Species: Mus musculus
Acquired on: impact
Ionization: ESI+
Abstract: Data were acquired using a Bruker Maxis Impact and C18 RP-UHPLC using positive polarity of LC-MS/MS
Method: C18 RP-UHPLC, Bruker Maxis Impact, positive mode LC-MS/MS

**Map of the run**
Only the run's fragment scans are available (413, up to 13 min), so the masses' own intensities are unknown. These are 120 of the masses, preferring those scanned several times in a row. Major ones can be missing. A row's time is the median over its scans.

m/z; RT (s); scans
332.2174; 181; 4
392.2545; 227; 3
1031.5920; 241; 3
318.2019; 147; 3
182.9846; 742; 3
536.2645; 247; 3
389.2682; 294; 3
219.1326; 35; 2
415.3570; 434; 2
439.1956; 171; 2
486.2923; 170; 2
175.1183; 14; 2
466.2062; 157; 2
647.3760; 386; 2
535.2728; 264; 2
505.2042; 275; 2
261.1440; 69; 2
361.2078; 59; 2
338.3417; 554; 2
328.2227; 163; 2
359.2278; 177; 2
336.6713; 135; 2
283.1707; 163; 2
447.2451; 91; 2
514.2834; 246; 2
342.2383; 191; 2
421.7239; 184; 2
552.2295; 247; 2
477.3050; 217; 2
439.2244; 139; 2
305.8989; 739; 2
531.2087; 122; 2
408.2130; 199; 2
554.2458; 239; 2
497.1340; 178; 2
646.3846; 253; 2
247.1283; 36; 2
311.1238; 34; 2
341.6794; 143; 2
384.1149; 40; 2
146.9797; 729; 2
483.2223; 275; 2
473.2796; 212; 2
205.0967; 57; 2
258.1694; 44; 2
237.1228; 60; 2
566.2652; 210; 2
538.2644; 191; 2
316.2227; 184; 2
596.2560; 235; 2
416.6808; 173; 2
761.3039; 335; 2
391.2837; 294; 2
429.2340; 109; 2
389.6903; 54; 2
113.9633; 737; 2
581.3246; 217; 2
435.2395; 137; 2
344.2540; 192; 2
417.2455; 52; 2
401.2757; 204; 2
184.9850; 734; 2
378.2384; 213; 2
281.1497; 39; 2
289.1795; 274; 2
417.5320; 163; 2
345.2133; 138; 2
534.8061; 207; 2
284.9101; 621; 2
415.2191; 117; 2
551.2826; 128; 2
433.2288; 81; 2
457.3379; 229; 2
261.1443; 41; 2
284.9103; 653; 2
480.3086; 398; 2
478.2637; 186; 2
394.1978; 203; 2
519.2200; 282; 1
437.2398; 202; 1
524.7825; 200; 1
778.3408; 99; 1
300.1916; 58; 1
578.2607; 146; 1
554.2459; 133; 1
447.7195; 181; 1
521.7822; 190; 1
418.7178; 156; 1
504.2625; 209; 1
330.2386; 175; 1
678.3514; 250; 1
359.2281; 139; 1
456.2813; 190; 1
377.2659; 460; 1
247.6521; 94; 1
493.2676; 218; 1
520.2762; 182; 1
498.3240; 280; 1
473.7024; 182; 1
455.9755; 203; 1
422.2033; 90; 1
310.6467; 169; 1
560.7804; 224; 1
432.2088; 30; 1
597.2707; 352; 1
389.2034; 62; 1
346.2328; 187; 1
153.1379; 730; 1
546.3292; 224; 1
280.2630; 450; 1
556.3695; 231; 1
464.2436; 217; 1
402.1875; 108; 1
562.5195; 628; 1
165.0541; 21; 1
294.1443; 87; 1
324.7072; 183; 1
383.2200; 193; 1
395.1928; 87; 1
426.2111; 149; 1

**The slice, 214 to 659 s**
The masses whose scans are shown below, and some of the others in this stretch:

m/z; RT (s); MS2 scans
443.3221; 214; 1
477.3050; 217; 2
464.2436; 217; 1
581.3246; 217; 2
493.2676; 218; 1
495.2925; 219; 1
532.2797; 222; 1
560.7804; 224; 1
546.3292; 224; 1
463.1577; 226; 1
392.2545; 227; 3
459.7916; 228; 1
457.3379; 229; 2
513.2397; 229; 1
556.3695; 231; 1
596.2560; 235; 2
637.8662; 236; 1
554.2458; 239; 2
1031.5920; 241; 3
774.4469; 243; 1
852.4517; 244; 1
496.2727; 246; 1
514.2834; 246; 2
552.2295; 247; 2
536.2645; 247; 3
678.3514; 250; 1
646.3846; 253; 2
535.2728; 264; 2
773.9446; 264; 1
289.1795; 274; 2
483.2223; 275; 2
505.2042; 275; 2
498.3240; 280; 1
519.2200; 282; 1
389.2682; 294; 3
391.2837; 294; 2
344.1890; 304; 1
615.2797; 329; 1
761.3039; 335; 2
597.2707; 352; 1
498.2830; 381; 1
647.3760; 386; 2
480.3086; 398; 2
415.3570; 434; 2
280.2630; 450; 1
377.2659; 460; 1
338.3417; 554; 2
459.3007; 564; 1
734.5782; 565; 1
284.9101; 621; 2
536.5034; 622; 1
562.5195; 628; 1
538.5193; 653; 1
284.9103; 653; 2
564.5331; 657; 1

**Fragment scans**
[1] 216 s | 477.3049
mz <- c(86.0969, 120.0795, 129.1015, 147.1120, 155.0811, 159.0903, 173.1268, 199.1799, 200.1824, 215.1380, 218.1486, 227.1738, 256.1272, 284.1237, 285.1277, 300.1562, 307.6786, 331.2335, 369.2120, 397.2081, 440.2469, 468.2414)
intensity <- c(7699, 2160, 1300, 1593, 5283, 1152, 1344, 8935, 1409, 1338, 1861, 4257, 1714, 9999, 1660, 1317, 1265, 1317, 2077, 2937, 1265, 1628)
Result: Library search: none. No formula scored well. Fragments with one fitting formula: 155.0811 C7H11N2O2+, 147.1120 C6H15N2O2+.

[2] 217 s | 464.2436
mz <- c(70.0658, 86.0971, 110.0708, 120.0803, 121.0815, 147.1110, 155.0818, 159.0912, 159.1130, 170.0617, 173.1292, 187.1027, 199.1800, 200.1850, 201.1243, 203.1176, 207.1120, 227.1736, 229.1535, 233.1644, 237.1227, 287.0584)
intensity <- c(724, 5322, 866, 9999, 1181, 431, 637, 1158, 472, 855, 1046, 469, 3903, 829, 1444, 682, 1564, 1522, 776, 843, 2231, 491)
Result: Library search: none. No formula scored well. Fragments with one fitting formula: 159.0912 C10H11N2+, 110.0708 C5H8N3+.

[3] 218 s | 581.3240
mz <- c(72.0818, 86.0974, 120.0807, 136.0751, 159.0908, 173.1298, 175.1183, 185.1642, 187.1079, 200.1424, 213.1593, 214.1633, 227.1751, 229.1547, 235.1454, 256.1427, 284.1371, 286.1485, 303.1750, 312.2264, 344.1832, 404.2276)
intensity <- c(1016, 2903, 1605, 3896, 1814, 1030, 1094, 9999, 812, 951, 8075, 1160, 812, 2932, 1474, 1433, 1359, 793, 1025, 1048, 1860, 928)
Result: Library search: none. No formula scored well. Fragments with one fitting formula: 159.0908 C10H11N2+, 136.0751 C8H10NO+.

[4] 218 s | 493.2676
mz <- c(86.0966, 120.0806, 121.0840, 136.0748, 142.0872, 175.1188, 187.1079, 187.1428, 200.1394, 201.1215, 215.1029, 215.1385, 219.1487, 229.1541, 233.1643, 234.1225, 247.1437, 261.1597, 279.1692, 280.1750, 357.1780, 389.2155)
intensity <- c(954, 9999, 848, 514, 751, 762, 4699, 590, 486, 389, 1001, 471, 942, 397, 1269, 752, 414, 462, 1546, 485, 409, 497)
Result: Tentative composition C24H37N4O7+. A better scan would help confirm this.

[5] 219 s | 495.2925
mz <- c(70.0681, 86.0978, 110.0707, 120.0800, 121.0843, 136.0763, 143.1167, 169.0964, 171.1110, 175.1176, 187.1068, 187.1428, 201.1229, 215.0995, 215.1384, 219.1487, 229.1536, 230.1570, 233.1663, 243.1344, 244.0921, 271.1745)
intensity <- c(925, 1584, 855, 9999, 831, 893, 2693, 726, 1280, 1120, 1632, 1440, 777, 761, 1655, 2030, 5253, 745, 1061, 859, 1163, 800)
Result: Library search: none. No formula scored well. Fragments with one fitting formula: 110.0707 C5H8N3+.

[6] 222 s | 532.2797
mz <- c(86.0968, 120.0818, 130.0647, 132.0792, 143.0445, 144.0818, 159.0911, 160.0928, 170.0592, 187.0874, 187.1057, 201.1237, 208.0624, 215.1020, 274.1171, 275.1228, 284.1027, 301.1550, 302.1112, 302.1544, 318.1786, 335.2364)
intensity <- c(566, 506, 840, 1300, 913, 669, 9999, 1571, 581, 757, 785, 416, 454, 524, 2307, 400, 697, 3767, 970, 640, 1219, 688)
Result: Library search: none. No formula scored well. Fragments with one fitting formula: 159.0911 C10H11N2+, 143.0445 C5H7N2O3+, 130.0647 C9H8N+, 86.0968 C5H12N+.

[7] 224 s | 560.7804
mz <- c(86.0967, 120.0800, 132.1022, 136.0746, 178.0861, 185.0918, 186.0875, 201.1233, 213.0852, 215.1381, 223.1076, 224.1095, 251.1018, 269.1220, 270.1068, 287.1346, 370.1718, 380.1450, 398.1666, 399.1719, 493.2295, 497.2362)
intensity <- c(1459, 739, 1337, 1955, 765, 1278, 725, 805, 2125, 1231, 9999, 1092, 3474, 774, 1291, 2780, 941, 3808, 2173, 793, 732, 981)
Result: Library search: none. No formula scored well. Fragments with one fitting formula: 132.1022 C6H14NO2+, 86.0967 C5H12N+.

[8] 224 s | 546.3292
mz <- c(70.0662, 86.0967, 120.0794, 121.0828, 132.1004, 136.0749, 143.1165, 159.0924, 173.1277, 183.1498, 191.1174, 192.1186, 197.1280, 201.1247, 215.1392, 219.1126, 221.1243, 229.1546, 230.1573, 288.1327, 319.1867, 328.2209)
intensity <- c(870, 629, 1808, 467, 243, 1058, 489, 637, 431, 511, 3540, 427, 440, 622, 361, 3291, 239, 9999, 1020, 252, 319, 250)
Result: Likely formula C28H43N5O6 ([M+H]+, ion C28H44N5O6+). Class: Polypeptides.

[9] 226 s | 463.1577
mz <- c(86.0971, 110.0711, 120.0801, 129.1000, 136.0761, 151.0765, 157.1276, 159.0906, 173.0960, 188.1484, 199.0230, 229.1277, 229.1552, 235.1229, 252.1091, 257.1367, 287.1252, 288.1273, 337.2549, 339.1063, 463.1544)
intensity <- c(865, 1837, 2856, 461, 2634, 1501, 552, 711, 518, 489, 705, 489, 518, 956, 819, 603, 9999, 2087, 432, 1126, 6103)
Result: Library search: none. No formula scored well. Losses from the precursor: C6H8O6 to 287.1252. Fragments with one fitting formula: 110.0711 C5H8N3+.

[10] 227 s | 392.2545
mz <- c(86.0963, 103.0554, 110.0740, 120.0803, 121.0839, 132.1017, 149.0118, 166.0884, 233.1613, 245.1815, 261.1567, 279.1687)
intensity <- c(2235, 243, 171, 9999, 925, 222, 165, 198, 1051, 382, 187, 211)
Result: [M+H]+ of C21H33N3O4; a weak lead is Phe-Leu-Ile, CCC(C)C(NC(=O)C(CC(C)C)NC(=O)C(N)Cc1ccccc1)C(=O)O or something close to it.

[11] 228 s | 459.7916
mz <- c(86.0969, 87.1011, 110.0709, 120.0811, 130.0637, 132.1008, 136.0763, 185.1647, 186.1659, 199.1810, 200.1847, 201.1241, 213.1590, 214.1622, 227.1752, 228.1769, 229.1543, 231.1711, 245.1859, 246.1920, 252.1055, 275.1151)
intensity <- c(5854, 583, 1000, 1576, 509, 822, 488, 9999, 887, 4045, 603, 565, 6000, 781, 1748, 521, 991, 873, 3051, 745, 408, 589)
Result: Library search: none. No formula scored well. Fragments with one fitting formula: 110.0709 C5H8N3+.

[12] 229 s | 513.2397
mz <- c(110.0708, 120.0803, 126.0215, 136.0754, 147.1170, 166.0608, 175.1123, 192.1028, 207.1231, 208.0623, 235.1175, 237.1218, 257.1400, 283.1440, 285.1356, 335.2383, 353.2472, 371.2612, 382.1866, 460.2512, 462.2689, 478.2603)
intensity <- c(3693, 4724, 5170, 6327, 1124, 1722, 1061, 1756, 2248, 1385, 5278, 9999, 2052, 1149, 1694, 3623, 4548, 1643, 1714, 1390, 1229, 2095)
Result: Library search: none. No formula scored well. Fragments with one fitting formula: 147.1170 C11H15+, 136.0754 C8H10NO+, 110.0708 C5H8N3+.

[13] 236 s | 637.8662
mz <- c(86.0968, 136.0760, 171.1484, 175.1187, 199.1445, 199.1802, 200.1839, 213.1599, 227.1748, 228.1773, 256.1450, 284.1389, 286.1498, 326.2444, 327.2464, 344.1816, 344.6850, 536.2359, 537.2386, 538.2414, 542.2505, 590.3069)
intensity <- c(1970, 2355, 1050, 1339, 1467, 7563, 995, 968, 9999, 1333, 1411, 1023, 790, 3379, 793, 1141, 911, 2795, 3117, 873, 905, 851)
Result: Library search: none. No formula scored well. Fragments with one fitting formula: 136.0760 C8H10NO+, 86.0968 C5H12N+.

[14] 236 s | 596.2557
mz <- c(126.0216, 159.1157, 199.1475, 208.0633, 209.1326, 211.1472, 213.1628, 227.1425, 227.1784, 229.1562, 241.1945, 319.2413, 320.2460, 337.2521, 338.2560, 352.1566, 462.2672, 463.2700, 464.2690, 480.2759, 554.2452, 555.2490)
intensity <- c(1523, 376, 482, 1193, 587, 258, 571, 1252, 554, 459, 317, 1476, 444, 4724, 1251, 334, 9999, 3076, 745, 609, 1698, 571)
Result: [M+H]+ of C26H45NO10S2; a weak lead is 3-Sulfocholyltaurine, CC(CCC(=O)NCCS(=O)(=O)O)C1CCC2C3C(O)CC4CC(OS(=O)(=O)O)CCC4(C)C3CC(O)C12C or something close to it. Class: Steroids and steroid derivatives.
Candidates for C26H45NO10S2 [M+H]+, with the chance of each:
- 3-Sulfocholyltaurine, CC(CCC(=O)NCCS(=O)(=O)O)C1CCC2C3C(O)CC4CC(OS(=O)(=O)O)CCC4(C)C3CC(O)C12C, p=40%
- CC(CCC(=O)NCCS(=O)(=O)O)C1CCC2C3C(OS(=O)(=O)O)CC4CC(O)CCC4(C)C3CC(O)C12C, p=13%
- CC(CCC(=O)NCCS(=O)(=O)O)C1CCC2C3C(OS(=O)(=O)O)C(O)C4CC(O)CCC4(C)C3CCC12C, p=6%
- none of these, p=41%

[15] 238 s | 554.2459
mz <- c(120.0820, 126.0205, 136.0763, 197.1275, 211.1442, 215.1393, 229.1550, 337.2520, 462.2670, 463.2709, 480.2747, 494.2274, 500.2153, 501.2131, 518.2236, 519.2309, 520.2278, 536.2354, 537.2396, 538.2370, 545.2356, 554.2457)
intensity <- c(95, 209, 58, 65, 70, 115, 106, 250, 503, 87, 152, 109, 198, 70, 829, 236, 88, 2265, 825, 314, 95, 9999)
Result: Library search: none. No formula scored well. Losses from the precursor: H2O to 536.2354, 2 H2O to 518.2236.

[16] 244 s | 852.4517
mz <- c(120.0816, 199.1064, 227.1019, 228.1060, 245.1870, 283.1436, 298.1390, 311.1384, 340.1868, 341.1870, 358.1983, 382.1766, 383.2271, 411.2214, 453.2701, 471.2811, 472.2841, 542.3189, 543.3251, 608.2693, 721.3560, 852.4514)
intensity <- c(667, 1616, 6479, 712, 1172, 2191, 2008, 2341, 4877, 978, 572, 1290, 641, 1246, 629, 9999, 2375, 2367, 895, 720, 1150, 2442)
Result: Tentative composition C43H62N7O11+.

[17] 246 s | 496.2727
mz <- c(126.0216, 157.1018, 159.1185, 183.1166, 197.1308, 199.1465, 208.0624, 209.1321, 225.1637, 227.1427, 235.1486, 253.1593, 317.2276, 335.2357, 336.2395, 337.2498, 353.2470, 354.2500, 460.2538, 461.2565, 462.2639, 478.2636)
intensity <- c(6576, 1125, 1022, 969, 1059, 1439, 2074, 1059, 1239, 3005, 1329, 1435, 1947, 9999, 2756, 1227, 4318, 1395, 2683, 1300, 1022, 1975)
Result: [M+H-H2O]+ of C26H43NO7S; a weak lead is 7-oxo-taurodeoxycholate, CC(CCC(=O)NCCS(=O)(=O)O)C1CCC2C3C(=O)CC4CC(O)CCC4(C)C3CC(O)C12C or something close to it.
Candidates, with the chance of each:
- 7-oxo-taurodeoxycholate, CC(CCC(=O)NCCS(=O)(=O)O)C1CCC2C3C(=O)CC4CC(O)CCC4(C)C3CC(O)C12C as [M+H-H2O]+, p=28%
- CC(CCC(=O)NCCS(=O)(=O)O)C1CCC2C3=CCC4CC(O)CCC4(C)C3CC(=O)C21C as [M+H]+ (in silico), p=9%
- none of these, p=63%

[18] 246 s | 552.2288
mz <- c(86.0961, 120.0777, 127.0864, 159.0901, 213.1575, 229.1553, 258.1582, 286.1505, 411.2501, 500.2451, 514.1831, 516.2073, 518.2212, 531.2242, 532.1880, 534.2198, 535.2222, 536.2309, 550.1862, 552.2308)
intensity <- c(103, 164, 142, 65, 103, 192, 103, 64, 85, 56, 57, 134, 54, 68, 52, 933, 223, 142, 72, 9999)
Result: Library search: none. No formula scored well. Losses from the precursor: 2 H2O to 516.2073. Fragments with one fitting formula: 127.0864 C6H11N2O+, 86.0961 C5H12N+.

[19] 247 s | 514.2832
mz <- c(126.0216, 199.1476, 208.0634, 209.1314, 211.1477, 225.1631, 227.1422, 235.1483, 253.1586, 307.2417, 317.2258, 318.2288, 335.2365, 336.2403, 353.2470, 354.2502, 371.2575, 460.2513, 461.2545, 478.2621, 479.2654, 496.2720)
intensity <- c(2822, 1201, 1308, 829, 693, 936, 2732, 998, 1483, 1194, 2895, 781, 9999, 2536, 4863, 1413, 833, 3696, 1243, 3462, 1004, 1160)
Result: Appears at about the same time as scan 17, and together they fit one molecule, C26H43NO7S, as [M+H-H2O]+ there and [M+H]+ here. Likely 7-oxo-taurodeoxycholate, CC(CCC(=O)NCCS(=O)(=O)O)C1CCC2C3C(=O)CC4CC(O)CCC4(C)C3CC(O)C12C (C26H43NO7S, [M+H]+).
Candidates for C26H43NO7S [M+H]+, with the chance of each:
- 7-oxo-taurodeoxycholate, CC(CCC(=O)NCCS(=O)(=O)O)C1CCC2C3C(=O)CC4CC(O)CCC4(C)C3CC(O)C12C, p=70%
- none of these, p=30%

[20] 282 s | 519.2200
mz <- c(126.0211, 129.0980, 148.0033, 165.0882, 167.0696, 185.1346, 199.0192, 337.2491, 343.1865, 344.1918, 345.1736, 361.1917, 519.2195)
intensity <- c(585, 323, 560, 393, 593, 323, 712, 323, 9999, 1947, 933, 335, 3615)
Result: Likely formula C25H36O10 ([M+Na]+, ion C25H36NaO10+).

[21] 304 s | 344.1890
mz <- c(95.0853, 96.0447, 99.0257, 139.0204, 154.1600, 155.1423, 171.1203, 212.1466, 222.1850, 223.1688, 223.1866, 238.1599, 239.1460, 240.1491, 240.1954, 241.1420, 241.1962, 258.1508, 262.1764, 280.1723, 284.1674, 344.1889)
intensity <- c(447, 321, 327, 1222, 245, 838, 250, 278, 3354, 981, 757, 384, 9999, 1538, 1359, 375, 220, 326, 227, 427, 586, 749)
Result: Tentative composition C17H30NO4S+.

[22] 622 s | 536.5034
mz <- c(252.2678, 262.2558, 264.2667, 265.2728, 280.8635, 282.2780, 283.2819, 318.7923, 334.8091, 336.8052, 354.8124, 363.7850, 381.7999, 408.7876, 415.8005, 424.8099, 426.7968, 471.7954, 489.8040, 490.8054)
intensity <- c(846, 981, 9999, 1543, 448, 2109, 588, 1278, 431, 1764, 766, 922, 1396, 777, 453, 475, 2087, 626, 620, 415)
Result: [M+H]+ of Cer 18:1;O2/16:1, C34H65NO3 (rule-based lipid annotation). Double-bond positions are not determined.

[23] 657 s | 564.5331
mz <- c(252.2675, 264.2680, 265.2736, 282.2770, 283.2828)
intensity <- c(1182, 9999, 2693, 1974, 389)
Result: Level 3: Cer 18:1;O2/18:1 | C36H69NO3 | [M+H]+. Double-bond positions are not determined.

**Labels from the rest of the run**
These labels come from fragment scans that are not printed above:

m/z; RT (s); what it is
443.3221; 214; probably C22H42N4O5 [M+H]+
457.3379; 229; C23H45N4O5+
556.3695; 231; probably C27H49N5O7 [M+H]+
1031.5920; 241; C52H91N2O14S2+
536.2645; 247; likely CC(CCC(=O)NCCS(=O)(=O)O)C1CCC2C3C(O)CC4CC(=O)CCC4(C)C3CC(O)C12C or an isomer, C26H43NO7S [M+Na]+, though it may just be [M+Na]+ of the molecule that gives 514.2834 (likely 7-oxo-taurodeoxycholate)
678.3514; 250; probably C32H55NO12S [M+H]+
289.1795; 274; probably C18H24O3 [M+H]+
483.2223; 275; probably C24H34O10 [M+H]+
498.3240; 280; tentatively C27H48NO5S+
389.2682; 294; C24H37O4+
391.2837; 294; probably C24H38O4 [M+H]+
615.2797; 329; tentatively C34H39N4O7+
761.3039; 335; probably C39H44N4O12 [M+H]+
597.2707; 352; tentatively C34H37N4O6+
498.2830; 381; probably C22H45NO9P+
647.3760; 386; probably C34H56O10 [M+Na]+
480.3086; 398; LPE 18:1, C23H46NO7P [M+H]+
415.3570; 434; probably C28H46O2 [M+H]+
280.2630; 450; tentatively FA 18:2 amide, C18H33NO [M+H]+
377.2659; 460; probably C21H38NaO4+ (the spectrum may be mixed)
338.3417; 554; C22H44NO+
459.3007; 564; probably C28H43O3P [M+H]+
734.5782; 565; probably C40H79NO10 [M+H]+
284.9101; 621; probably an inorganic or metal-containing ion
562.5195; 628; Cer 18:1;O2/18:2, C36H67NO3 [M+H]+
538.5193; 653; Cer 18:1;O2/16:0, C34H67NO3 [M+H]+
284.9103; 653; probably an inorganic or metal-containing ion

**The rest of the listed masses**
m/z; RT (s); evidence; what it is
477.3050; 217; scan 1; no label
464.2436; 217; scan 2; no label
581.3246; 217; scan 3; no label
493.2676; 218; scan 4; tentatively C24H37N4O7+
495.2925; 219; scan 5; no label
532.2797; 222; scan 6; no label
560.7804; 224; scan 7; no label
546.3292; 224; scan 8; probably C28H43N5O6 [M+H]+
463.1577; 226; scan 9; no label
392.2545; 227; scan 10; tentatively Phe-Leu-Ile or an isomer, C21H33N3O4 [M+H]+
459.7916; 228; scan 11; no label
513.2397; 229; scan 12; no label
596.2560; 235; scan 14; tentatively 3-Sulfocholyltaurine or an isomer, C26H45NO10S2 [M+H]+
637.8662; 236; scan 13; no label
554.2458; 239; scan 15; no label
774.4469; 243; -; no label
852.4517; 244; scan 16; tentatively C43H62N7O11+
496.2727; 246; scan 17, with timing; probably [M+H-H2O]+ of the molecule that gives 514.2834 (likely 7-oxo-taurodeoxycholate)
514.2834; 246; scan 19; likely 7-oxo-taurodeoxycholate, C26H43NO7S [M+H]+
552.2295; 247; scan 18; no label
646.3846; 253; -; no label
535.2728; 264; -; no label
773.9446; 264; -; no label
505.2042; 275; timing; probably [M+Na]+ of the molecule that gives 483.2223 (C24H34O10)
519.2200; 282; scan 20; probably C25H36O10 [M+Na]+
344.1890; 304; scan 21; tentatively C17H30NO4S+
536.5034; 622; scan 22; Cer 18:1;O2/16:1, C34H65NO3 [M+H]+
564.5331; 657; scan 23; Cer 18:1;O2/18:1, C36H69NO3 [M+H]+

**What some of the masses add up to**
- At 246 s, 2 masses probably come from one molecule, likely 7-oxo-taurodeoxycholate (C26H43NO7S): 514.2834 [M+H]+ and 496.2727 [M+H-H2O]+.
- At 275 s, 2 masses probably come from one molecule, C24H34O10: 483.2223 [M+H]+ and 505.2042 [M+Na]+.